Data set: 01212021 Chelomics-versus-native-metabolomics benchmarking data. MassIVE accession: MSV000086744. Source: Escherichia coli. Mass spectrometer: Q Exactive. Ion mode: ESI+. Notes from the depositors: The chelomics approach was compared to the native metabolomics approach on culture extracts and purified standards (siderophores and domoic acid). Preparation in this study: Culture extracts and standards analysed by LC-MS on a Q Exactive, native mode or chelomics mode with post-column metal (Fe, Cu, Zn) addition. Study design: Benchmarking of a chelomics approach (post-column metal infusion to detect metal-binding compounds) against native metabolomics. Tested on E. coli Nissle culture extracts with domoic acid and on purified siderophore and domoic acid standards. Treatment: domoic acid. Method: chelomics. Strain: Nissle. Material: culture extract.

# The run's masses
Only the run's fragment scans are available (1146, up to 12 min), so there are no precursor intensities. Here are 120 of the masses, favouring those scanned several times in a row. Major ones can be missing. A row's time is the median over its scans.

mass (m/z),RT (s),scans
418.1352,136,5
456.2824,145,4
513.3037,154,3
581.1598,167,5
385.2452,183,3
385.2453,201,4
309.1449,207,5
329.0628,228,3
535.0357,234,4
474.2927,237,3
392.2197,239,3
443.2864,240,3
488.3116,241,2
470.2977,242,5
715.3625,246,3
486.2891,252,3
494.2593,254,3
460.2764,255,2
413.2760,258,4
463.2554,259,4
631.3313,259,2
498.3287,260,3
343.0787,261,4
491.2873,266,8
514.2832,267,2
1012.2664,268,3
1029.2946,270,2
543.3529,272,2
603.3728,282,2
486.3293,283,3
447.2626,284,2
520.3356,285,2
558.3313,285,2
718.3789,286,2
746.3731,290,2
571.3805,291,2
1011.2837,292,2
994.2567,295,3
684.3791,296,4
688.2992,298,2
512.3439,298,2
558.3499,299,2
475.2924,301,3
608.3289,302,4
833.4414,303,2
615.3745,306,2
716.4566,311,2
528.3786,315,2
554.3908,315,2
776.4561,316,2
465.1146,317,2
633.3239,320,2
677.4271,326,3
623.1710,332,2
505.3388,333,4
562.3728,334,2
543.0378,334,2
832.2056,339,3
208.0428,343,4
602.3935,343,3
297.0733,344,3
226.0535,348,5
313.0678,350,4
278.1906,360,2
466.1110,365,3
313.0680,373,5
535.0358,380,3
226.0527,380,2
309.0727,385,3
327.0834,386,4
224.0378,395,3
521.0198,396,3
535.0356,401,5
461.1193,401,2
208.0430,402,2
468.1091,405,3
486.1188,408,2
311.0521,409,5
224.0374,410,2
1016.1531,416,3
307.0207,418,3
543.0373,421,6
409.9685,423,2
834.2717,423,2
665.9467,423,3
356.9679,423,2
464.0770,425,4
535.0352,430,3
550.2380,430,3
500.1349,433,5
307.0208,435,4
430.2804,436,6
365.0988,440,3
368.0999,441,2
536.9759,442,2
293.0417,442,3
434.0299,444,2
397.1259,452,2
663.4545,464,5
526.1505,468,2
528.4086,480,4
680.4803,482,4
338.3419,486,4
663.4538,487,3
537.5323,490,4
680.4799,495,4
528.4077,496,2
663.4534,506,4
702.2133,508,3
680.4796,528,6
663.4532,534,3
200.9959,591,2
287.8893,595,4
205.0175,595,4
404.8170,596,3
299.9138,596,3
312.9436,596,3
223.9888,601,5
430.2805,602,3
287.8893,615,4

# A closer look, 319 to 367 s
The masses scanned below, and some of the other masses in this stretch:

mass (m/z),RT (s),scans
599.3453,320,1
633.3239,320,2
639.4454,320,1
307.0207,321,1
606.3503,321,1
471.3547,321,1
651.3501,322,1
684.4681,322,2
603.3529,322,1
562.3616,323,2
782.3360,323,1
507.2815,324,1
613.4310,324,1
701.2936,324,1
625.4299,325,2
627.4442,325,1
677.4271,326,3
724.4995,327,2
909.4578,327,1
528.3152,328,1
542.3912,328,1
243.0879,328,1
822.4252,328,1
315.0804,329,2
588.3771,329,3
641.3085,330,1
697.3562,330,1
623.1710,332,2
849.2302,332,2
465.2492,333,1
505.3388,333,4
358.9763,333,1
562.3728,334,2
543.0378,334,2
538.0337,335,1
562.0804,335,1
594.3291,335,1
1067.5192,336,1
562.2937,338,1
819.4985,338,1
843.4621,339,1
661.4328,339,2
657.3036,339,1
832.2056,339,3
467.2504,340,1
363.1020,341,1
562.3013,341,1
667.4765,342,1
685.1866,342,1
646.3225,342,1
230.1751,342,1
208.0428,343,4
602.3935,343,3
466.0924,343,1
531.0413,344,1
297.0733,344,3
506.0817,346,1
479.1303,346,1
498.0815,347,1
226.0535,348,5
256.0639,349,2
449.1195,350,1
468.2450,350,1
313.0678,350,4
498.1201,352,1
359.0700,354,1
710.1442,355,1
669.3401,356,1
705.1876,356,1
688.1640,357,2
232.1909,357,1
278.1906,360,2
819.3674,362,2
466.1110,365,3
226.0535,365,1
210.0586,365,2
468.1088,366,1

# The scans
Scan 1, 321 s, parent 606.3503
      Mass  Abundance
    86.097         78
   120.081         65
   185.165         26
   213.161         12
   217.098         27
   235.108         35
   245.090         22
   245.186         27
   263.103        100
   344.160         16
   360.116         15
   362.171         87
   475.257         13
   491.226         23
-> Ion C30H48N5O8+, likely [M+H]+ of C30H47N5O8; structure open. Likely class: Carboxylic acids and derivatives.
Peak formulas, by exact mass:
86.097 C5H12N+
120.081 C8H10N+
185.165 C10H21N2O+
217.098 C12H13N2O2+
235.108 C12H15N2O3+
245.090 C10H15NO6+•
245.186 C12H25N2O3+
263.103 C13H15N2O4+
344.160 C18H22N3O4+
360.116 C12H18N5O8+
362.171 C18H24N3O5+
491.226 C24H33N3O8+•

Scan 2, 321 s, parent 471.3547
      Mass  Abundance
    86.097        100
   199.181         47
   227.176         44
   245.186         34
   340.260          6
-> Ion C24H47N4O5+, likely [M+H]+ of C24H46N4O5; structure open.
Peak formulas, by exact mass:
86.097 C5H12N+
199.181 C11H23N2O+
227.176 C12H23N2O2+
245.186 C12H25N2O3+
340.260 C18H34N3O3+

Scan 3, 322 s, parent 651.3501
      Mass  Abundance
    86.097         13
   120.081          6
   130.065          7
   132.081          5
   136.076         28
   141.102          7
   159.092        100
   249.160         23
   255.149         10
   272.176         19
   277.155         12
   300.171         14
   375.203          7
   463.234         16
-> Ion C34H47N6O7+, likely [M+H]+ of C34H46N6O7; structure open. Likely class: Polypeptides.
Peak formulas, by exact mass:
86.097 C5H12N+
120.081 C8H10N+
130.065 C9H8N+
132.081 C9H10N+
136.076 C8H10NO+
141.102 C7H13N2O+
159.092 C10H11N2+
249.160 C14H21N2O2+
255.149 C16H19N2O+
272.176 C16H22N3O+
277.155 C15H21N2O3+
300.171 C17H22N3O2+
375.203 C19H27N4O4+
463.234 C26H31N4O4+

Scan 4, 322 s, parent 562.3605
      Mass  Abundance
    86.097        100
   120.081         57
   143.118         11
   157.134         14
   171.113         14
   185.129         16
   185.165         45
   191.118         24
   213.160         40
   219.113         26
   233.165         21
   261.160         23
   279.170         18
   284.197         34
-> Ion C29H48N5O6+, likely [M+H]+ of C29H47N5O6; structure open.
Peak formulas, by exact mass:
86.097 C5H12N+
120.081 C8H10N+
143.118 C7H15N2O+
157.134 C8H17N2O+
171.113 C8H15N2O2+
185.129 C9H17N2O2+
185.165 C10H21N2O+
191.118 C11H15N2O+
213.160 C11H21N2O2+
219.113 C12H15N2O2+
233.165 C14H21N2O+
261.160 C15H21N2O2+
279.170 C15H23N2O3+
284.197 C14H26N3O3+

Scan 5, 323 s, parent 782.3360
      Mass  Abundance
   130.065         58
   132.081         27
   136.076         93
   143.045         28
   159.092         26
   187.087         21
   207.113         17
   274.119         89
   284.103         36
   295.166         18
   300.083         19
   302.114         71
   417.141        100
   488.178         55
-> Ion C37H48N7O12+, likely [M+H]+ of C37H47N7O12; structure open. Likely class: Polypeptides.
Peak formulas, by exact mass:
130.065 C9H8N+
132.081 C9H10N+
136.076 C8H10NO+
143.045 C5H7N2O3+
159.092 C10H11N2+
187.087 C11H11N2O+
207.113 C11H15N2O2+
274.119 C14H16N3O3+
284.103 C15H14N3O3+

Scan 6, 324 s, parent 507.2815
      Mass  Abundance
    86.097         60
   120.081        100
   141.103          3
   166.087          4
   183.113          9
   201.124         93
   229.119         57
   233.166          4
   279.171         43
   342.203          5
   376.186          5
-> Ion C25H39N4O7+, likely [M+H]+ of C25H38N4O7; structure open. Likely class: Polypeptides.
Peak formulas, by exact mass:
86.097 C5H12N+
120.081 C8H10N+
166.087 C9H12NO2+
183.113 C9H15N2O2+
201.124 C9H17N2O3+
229.119 C10H17N2O4+
233.166 C14H21N2O+
279.171 C15H23N2O3+
342.203 C16H28N3O5+
376.186 C19H26N3O5+

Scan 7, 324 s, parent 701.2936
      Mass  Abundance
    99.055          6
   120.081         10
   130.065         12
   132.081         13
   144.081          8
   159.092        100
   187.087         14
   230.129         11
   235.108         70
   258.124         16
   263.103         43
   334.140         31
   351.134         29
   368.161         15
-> Ion C36H41N6O9+, likely [M+H]+ of C36H40N6O9; structure open. Likely class: Polypeptides.
Candidates for C36H40N6O9 [M+H]+, with the chance of each:
22% CC(NC(=O)C(Cc1ccccc1)NC(=O)C(N)CC(=O)O)C(=O)NC(Cc1c[nH]c2ccccc12)C(=O)NC(Cc1ccc(O)cc1)C(=O)O (in silico)
78% not listed
Peak formulas, by exact mass:
99.055 C4H7N2O+
120.081 C8H10N+
130.065 C9H8N+
132.081 C9H10N+
144.081 C10H10N+
159.092 C10H11N2+
187.087 C11H11N2O+
230.129 C13H16N3O+
235.108 C12H15N2O3+
258.124 C14H16N3O2+
263.103 C13H15N2O4+
334.140 C16H20N3O5+
368.161 C20H22N3O4+

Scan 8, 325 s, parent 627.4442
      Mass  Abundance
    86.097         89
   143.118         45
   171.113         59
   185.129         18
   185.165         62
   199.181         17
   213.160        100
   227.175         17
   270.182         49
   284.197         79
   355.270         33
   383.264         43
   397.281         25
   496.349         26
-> Ion C31H59N6O7+, likely [M+H]+ of C31H58N6O7; structure open.
Peak formulas, by exact mass:
86.097 C5H12N+
143.118 C7H15N2O+
171.113 C8H15N2O2+
185.129 C9H17N2O2+
185.165 C10H21N2O+
199.181 C11H23N2O+
213.160 C11H21N2O2+
227.175 C12H23N2O2+
270.182 C13H24N3O3+
284.197 C14H26N3O3+
355.270 C18H35N4O3+
383.264 C19H35N4O4+
397.281 C20H37N4O4+
496.349 C25H46N5O5+

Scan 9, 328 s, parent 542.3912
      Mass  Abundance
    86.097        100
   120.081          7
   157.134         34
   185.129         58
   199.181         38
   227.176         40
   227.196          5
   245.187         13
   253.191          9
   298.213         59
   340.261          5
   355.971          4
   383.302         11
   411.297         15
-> Ion C27H52N5O6+, likely [M+H]+ of C27H51N5O6; structure open.
Peak formulas, by exact mass:
86.097 C5H12N+
120.081 C8H10N+
157.134 C8H17N2O+
185.129 C9H17N2O2+
199.181 C11H23N2O+
227.176 C12H23N2O2+
245.187 C12H25N2O3+
253.191 C14H25N2O2+
298.213 C15H28N3O3+
340.261 C18H34N3O3+
383.302 C20H39N4O3+
411.297 C21H39N4O4+

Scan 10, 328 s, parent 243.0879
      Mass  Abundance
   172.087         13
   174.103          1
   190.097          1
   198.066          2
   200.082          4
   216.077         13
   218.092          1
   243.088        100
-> Neutral formula C12H10N4O2 ([M+H]+); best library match lumichrome, SMILES Cc1cc2nc3nc(O)nc(O)c3nc2cc1C. Belongs to Organoheterocyclic compounds > Pteridines and derivatives.
Peak formulas, by exact mass:
172.087 C10H10N3+ loss of C2HNO2
198.066 C11H8N3O+ loss of CH3NO
200.082 C11H10N3O+ loss of HNCO
216.077 C11H10N3O2+ loss of HCN
243.088 precursor

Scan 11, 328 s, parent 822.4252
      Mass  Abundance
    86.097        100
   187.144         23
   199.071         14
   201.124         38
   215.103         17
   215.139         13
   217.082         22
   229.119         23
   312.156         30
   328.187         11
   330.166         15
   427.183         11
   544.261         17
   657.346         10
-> Ion C38H60N7O13+, likely [M+H]+ of C38H59N7O13; structure open.
Peak formulas, by exact mass:
86.097 C5H12N+
187.144 C9H19N2O2+
199.071 C8H11N2O4+
201.124 C9H17N2O3+
215.139 C10H19N2O3+
217.082 C8H13N2O5+
229.119 C10H17N2O4+
544.261 C23H38N5O10+

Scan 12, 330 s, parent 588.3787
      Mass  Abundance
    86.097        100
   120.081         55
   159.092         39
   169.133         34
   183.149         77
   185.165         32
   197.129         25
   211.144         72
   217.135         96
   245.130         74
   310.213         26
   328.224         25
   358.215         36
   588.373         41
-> Ion C31H50N5O6+, likely [M+H]+ of C31H49N5O6; structure open. Likely class: Polypeptides.
Peak formulas, by exact mass:
86.097 C5H12N+
120.081 C8H10N+
159.092 C10H11N2+
169.133 C9H17N2O+
183.149 C10H19N2O+
185.165 C10H21N2O+
197.129 C10H17N2O2+
211.144 C11H19N2O2+
245.130 C14H17N2O2+
310.213 C16H28N3O3+
328.224 C16H30N3O4+
358.215 C22H30O4+•
588.373 precursor

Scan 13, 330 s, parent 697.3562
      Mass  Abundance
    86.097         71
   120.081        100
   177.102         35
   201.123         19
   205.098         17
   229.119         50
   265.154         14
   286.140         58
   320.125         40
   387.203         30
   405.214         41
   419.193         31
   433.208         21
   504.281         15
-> Ion C35H49N6O9+, likely [M+H]+ of C35H48N6O9; structure open.
Peak formulas, by exact mass:
86.097 C5H12N+
120.081 C8H10N+
177.102 C10H13N2O+
201.123 C9H17N2O3+
205.098 C11H13N2O2+
229.119 C10H17N2O4+
265.154 C14H21N2O3+
286.140 C12H20N3O5+
320.125 C15H18N3O5+
419.193 C20H27N4O6+
433.208 C21H29N4O6+
504.281 C25H38N5O6+

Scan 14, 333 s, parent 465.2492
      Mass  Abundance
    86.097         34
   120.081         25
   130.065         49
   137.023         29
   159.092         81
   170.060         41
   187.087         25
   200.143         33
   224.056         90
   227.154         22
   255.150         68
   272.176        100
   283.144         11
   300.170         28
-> Tentative composition C26H33N4O4+. This scan alone may not settle the call.
Peak formulas, by exact mass:
86.097 C5H12N+
120.081 C8H10N+
130.065 C9H8N+
137.023 C7H5O3+
159.092 C10H11N2+
170.060 C11H8NO+
187.087 C11H11N2O+
200.143 C14H18N+
227.154 C15H19N2+
255.150 C16H19N2O+
272.176 C16H22N3O+
283.144 C17H19N2O2+
300.170 C17H22N3O2+

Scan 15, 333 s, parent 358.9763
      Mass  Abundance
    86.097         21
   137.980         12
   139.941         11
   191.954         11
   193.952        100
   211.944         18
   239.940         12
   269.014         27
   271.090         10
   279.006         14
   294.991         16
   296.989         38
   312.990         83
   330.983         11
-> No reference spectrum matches. No formula scored well. Precursor loses CO to 330.983. Small ions: 86.097 C5H12N+. Possible markers: 86.097 (leucine or isoleucine immonium).

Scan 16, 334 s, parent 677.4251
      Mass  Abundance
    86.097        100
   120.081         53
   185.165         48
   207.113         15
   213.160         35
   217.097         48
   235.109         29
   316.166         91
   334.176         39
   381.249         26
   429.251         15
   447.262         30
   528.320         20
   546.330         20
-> Ion C34H57N6O8+, likely [M+H]+ of C34H56N6O8; structure open.
Peak formulas, by exact mass:
86.097 C5H12N+
120.081 C8H10N+
185.165 C10H21N2O+
207.113 C11H15N2O2+
213.160 C11H21N2O2+
217.097 C12H13N2O2+
235.109 C12H15N2O3+
316.166 C17H22N3O3+
334.176 C17H24N3O4+
528.320 C28H42N5O5+
546.330 C28H44N5O6+

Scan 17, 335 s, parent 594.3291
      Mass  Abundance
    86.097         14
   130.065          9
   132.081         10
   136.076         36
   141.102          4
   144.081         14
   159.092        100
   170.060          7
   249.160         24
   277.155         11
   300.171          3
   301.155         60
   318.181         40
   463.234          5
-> Ion C32H44N5O6+, likely [M+H]+ of C32H43N5O6; structure open. Likely class: Polypeptides.
Candidates for C32H43N5O6 [M+H]+, with the chance of each:
6% CC(C)CC(NC(=O)C(Cc1c[nH]c2ccccc12)NC(=O)C(CC(C)C)NC(=O)C(N)Cc1ccc(O)cc1)C(=O)O (in silico)
4% CCC(C)C(NC(=O)C(Cc1c[nH]c2ccccc12)NC(=O)C(CC(C)C)NC(=O)C(N)Cc1ccc(O)cc1)C(=O)O (in silico)
90% not listed
Peak formulas, by exact mass:
86.097 C5H12N+
130.065 C9H8N+
132.081 C9H10N+
136.076 C8H10NO+
144.081 C10H10N+
159.092 C10H11N2+
170.060 C11H8NO+
249.160 C14H21N2O2+
277.155 C15H21N2O3+
301.155 C17H21N2O3+
318.181 C17H24N3O3+
463.234 C26H31N4O4+

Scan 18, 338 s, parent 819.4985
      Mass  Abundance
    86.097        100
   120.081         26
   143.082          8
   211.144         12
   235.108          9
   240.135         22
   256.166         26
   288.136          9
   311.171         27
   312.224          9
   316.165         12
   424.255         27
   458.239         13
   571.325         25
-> Tentative composition C40H67N8O10+.
Peak formulas, by exact mass:
86.097 C5H12N+
120.081 C8H10N+
143.082 C6H11N2O2+
211.144 C11H19N2O2+
235.108 C12H15N2O3+
240.135 C11H18N3O3+
256.166 C12H22N3O3+
312.224 C11H30N5O5+
316.165 C17H22N3O3+

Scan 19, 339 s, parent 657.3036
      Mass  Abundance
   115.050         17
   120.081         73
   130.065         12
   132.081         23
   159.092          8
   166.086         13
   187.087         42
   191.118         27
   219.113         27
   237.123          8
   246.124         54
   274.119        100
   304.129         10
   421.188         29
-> Ion C35H41N6O7+, likely [M+H]+ of C35H40N6O7; structure open. Likely class: Polypeptides.
Candidates for C35H40N6O7 [M+H]+, with the chance of each:
20% CC(NC(=O)C(Cc1ccccc1)NC(=O)C(Cc1c[nH]c2ccccc12)NC(=O)C(N)CO)C(=O)NC(Cc1ccccc1)C(=O)O (in silico)
80% not listed
Peak formulas, by exact mass:
115.050 C4H7N2O2+
120.081 C8H10N+
130.065 C9H8N+
132.081 C9H10N+
159.092 C10H11N2+
166.086 C9H12NO2+
187.087 C11H11N2O+
191.118 C11H15N2O+
219.113 C12H15N2O2+
237.123 C12H17N2O3+
246.124 C13H16N3O2+
274.119 C14H16N3O3+
304.129 C15H18N3O4+
421.188 C23H25N4O4+

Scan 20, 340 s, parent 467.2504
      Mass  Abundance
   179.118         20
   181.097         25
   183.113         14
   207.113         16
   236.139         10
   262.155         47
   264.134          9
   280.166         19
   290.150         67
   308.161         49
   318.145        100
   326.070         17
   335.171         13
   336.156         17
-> Ion formula C22H35N4O7+; adduct and structure open.
Peak formulas, by exact mass:
179.118 C10H15N2O+
181.097 C9H13N2O2+
183.113 C9H15N2O2+
207.113 C11H15N2O2+
236.139 C12H18N3O2+
262.155 C14H20N3O2+
264.134 C13H18N3O3+
280.166 C14H22N3O3+
290.150 C15H20N3O3+
308.161 C15H22N3O4+
318.145 C16H20N3O4+
335.171 C16H23N4O4+
336.156 C16H22N3O5+

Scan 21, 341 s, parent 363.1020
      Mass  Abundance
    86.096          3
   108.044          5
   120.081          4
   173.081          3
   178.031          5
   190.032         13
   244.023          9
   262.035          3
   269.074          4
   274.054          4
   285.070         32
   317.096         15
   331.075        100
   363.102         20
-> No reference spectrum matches. Ranked ion formulas (unconfirmed): C17H19N2O5S+, score 0.58. If right, neutral C17H18N2O5S, [M+H]+. Under C17H19N2O5S+: fragment formulas: 331.075 C16H15N2O4S+, 317.096 C16H17N2O3S+, 285.070 C15H13N2O2S+, 269.074 C15H13N2OS+, 190.032 C10H8NOS+, 178.031 C9H8NOS+, 108.044 C6H6NO+. Precursor loses CH4O to 331.075, CH2O2 to 317.096.

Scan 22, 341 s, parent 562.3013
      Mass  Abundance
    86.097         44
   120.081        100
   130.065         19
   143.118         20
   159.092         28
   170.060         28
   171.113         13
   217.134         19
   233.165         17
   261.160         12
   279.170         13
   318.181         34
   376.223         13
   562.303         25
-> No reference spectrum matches. No formula scored well. Small ions: 159.092 C10H11N2+, 143.118 C7H15N2O+, 130.065 C9H8N+, 120.081 C8H10N+, 86.097 C5H12N+. Possible markers: 159.092 (tryptophan immonium), 130.065 (indole methylene), 120.081 (phenylalanine immonium).

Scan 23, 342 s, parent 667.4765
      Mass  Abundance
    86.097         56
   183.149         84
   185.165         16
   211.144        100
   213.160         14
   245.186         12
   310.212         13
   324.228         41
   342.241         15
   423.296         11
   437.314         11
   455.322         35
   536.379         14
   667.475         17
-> Ion C34H63N6O7+, likely [M+H]+ of C34H62N6O7; structure open.
Peak formulas, by exact mass:
86.097 C5H12N+
183.149 C10H19N2O+
185.165 C10H21N2O+
211.144 C11H19N2O2+
213.160 C11H21N2O2+
245.186 C12H25N2O3+
310.212 C16H28N3O3+
324.228 C17H30N3O3+
423.296 C22H39N4O4+
455.322 C23H43N4O5+
536.379 C28H50N5O5+
667.475 precursor

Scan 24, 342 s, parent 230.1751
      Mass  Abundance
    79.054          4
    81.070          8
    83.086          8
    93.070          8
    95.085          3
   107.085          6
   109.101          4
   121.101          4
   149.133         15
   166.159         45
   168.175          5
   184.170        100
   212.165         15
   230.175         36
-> Ion formula C12H24NO3+; adduct and structure open. Likely class: Carboxylic acids and derivatives.
Peak formulas, by exact mass:
79.054 C6H7+
81.070 C6H9+
83.086 C6H11+
93.070 C7H9+
107.085 C8H11+
109.101 C8H13+
149.133 C11H17+
166.159 C11H20N+ loss of CH2O2 + H2O
168.175 C11H22N+ loss of CH2O3
184.170 C11H22NO+ loss of CH2O2
212.165 C12H22NO2+ loss of H2O
230.175 precursor

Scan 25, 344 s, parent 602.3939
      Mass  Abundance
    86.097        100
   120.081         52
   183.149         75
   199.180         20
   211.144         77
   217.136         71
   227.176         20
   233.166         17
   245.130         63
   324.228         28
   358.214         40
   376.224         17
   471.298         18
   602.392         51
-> Ion C32H52N5O6+, likely [M+H]+ of C32H51N5O6; structure open.
Peak formulas, by exact mass:
86.097 C5H12N+
120.081 C8H10N+
183.149 C10H19N2O+
199.180 C11H23N2O+
211.144 C11H19N2O2+
227.176 C12H23N2O2+
233.166 C14H21N2O+
324.228 C17H30N3O3+
358.214 C20H28N3O3+
376.224 C20H30N3O4+
471.298 C26H39N4O4+
602.392 precursor

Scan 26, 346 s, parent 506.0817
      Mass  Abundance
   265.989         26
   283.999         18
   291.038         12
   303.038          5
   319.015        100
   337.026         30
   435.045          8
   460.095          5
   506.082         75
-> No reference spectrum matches. Ranked ion formulas (unconfirmed): C23H21N3NaO5S2+, score 0.14.

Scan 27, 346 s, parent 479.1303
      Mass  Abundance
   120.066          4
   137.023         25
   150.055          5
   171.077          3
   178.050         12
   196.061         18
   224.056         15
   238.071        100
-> Ion formula C21H23N2O11+; adduct and structure open. Likely class: Peptidomimetics.
Peak formulas, by exact mass:
137.023 C7H5O3+
150.055 C8H8NO2+
178.050 C9H8NO3+
196.061 C9H10NO4+
224.056 C10H10NO5+
238.071 C11H12NO5+

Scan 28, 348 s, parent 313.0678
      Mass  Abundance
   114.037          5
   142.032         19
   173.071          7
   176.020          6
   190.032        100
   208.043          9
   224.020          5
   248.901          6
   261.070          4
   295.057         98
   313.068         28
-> Ion C13H17N2O3S2+, likely [M+H]+ of C13H16N2O3S2; structure open.
Candidates for C13H16N2O3S2 [M+H]+, with the chance of each:
18% Oc1ccccc1C1=NC(C2NC(C(O)O)CS2)CS1 (in silico)
82% not listed
Peak formulas, by exact mass:
114.037 C5H8NS+
142.032 C6H8NOS+
173.071 C10H9N2O+
176.020 C6H10NOS2+
190.032 C10H8NOS+
208.043 C10H10NO2S+
224.020 C10H10NOS2+ loss of C3H7NO2
295.057 C13H15N2O2S2+ loss of H2O
313.068 precursor

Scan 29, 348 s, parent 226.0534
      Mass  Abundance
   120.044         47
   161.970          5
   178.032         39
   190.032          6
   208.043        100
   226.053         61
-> Ion C10H12NO3S+, likely [M+H]+ of C10H11NO3S; structure open.
Candidates for C10H11NO3S [M+H]+, with the chance of each:
5% OCC1N=C(c2ccccc2O)SC1O (in silico)
4% Oc1ccccc1C1=NC(C(O)O)CS1 (in silico)
3% OCC1(O)CSC(c2ccccc2O)=N1 (in silico)
88% not listed
Peak formulas, by exact mass:
120.044 C7H6NO+
178.032 C9H8NOS+ loss of CH4O2
190.032 C10H8NOS+ loss of 2 H2O
208.043 C10H10NO2S+ loss of H2O
226.053 precursor

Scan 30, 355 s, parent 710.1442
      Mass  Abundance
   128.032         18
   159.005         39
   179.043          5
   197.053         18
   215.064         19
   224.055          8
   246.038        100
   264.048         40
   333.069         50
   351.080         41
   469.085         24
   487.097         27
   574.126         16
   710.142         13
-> Likely apo-Enterobactin, O=C(NC(COC(=O)C(COC(=O)C(CO)NC(=O)c1cccc(O)c1O)NC(=O)c1cccc(O)c1O)C(=O)O)c1cccc(O)c1O (C30H29N3O16, [M+Na]+). Likely class: Peptidomimetics.
Candidates for C30H29N3O16 [M+Na]+, with the chance of each:
74% apo-Enterobactin, O=C(NC(COC(=O)C(COC(=O)C(CO)NC(=O)c1cccc(O)c1O)NC(=O)c1cccc(O)c1O)C(=O)O)c1cccc(O)c1O
6% O=C(NC(CO)C(=O)OCC(NC(=O)c1cccc(O)c1O)C(=O)OC(=O)C(CO)NC(=O)c1cccc(O)c1O)c1cccc(O)c1O
3% O=C(NC(CO)C(=O)N(C(=O)c1cccc(O)c1O)C(CO)C(=O)N(C(=O)c1cccc(O)c1O)C(CO)C(=O)O)c1cccc(O)c1O
17% not listed
Peak formulas, by exact mass:
128.032 C3H7NNaO3+
159.005 C7H4NaO3+
179.043 C6H8N2NaO3+
197.053 C6H10N2NaO4+
215.064 C6H12N2NaO5+
224.055 C10H10NO5+
246.038 C10H9NNaO5+
264.048 C10H11NNaO6+
469.085 C20H18N2NaO10+
487.097 C20H20N2NaO11+
710.142 precursor

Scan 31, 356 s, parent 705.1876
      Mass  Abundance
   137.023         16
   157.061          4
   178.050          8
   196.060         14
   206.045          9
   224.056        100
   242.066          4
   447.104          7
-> Appears at about the same time as scan 30, and together they fit one molecule, C30H29N3O16, as [M+Na]+ there and [M+NH4]+ here. [M+NH4]+ of C30H29N3O16; best candidate, uncertain: apo-Enterobactin, O=C(NC(COC(=O)C(COC(=O)C(CO)NC(=O)c1cccc(O)c1O)NC(=O)c1cccc(O)c1O)C(=O)O)c1cccc(O)c1O. Likely class: Peptidomimetics.
Candidates for C30H29N3O16 [M+NH4]+, with the chance of each:
50% apo-Enterobactin, O=C(NC(COC(=O)C(COC(=O)C(CO)NC(=O)c1cccc(O)c1O)NC(=O)c1cccc(O)c1O)C(=O)O)c1cccc(O)c1O
4% O=C(NC(CO)C(=O)OCC(NC(=O)c1cccc(O)c1O)C(=O)OC(=O)C(CO)NC(=O)c1cccc(O)c1O)c1cccc(O)c1O
46% not listed
Peak formulas, by exact mass:
137.023 C7H5O3+
157.061 C6H9N2O3+
178.050 C9H8NO3+
196.060 C9H10NO4+
206.045 C10H8NO4+
224.056 C10H10NO5+
242.066 C10H12NO6+
447.104 C20H19N2O10+

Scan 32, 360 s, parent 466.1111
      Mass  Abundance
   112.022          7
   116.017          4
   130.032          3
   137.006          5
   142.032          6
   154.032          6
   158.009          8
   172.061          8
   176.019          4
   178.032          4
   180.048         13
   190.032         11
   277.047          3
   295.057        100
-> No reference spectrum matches. Ranked ion formulas (unconfirmed): C20H24N3O6S2+, score 0.53. If right, neutral C20H23N3O6S2, [M+H]+. Under C20H24N3O6S2+: assigned product ions: 295.057 C13H15N2O2S2+, 190.032 C10H8NOS+, 180.048 C9H10NOS+, 178.032 C9H8NOS+, 172.061 C7H10NO4+, 154.032 C7H8NOS+, 142.032 C6H8NOS+, 137.006 C7H5OS+, 112.022 C5H6NS+.

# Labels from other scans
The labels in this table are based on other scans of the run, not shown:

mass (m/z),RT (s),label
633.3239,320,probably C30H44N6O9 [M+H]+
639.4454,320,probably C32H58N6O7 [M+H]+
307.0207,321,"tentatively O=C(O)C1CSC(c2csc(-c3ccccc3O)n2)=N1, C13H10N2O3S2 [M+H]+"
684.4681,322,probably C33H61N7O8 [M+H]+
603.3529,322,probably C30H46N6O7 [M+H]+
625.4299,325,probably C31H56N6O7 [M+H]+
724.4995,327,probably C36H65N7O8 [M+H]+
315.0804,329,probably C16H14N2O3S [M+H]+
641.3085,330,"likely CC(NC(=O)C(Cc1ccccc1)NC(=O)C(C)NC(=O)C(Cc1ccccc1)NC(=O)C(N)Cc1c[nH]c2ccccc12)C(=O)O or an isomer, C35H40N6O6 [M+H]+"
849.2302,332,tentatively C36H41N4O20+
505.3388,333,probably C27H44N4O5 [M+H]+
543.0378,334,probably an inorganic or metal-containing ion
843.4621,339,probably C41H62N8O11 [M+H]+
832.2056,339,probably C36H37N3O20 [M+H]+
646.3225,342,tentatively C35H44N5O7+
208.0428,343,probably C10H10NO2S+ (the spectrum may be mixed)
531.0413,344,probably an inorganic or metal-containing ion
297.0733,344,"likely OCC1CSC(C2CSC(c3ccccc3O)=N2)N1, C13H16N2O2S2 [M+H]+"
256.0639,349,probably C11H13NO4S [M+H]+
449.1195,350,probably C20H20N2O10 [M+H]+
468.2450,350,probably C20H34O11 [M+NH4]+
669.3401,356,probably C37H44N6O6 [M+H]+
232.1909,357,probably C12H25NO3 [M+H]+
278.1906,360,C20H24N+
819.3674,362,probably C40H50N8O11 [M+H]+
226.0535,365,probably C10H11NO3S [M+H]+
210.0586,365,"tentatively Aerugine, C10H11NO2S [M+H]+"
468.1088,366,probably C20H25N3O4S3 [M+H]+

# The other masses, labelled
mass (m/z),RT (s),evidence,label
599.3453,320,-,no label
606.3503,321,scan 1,probably C30H47N5O8 [M+H]+
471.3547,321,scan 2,probably C24H46N4O5 [M+H]+
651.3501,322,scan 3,probably C34H46N6O7 [M+H]+
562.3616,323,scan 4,probably C29H47N5O6 [M+H]+
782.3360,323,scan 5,probably C37H47N7O12 [M+H]+
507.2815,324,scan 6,probably C25H38N4O7 [M+H]+
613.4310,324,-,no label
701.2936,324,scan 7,probably C36H40N6O9 [M+H]+
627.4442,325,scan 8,probably C31H58N6O7 [M+H]+
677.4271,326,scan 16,probably C34H56N6O8 [M+H]+
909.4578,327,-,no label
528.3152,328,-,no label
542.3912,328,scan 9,probably C27H51N5O6 [M+H]+
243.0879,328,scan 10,"putatively lumichrome, C12H10N4O2 [M+H]+"
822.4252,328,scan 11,probably C38H59N7O13 [M+H]+
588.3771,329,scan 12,probably C31H49N5O6 [M+H]+
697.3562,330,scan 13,probably C35H48N6O9 [M+H]+
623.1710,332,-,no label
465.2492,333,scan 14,tentatively C26H33N4O4+
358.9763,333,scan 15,no label
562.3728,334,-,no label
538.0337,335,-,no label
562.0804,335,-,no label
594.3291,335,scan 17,probably C32H43N5O6 [M+H]+
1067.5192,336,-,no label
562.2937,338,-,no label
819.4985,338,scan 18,tentatively C40H67N8O10+
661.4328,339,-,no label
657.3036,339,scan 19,probably C35H40N6O7 [M+H]+
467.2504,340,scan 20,C22H35N4O7+
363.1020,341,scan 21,no label
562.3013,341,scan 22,no label
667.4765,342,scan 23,probably C34H62N6O7 [M+H]+
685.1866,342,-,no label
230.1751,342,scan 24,C12H24NO3+
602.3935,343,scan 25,probably C32H51N5O6 [M+H]+
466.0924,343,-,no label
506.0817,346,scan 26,no label
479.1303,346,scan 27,C21H23N2O11+
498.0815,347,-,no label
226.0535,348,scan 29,probably C10H11NO3S [M+H]+
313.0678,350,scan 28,probably C13H16N2O3S2 [M+H]+
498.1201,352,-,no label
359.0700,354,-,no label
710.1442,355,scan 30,"likely apo-Enterobactin, C30H29N3O16 [M+Na]+"
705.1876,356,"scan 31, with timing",probably [M+NH4]+ of the molecule that gives 710.1442 (likely apo-Enterobactin)
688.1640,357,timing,probably [M+H]+ of the molecule that gives 710.1442 (likely apo-Enterobactin)
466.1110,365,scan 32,no label

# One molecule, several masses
- At 355 s, 3 masses probably come from one molecule, likely apo-Enterobactin (C30H29N3O16): 710.1442 [M+Na]+, 688.1640 [M+H]+ and 705.1876 [M+NH4]+.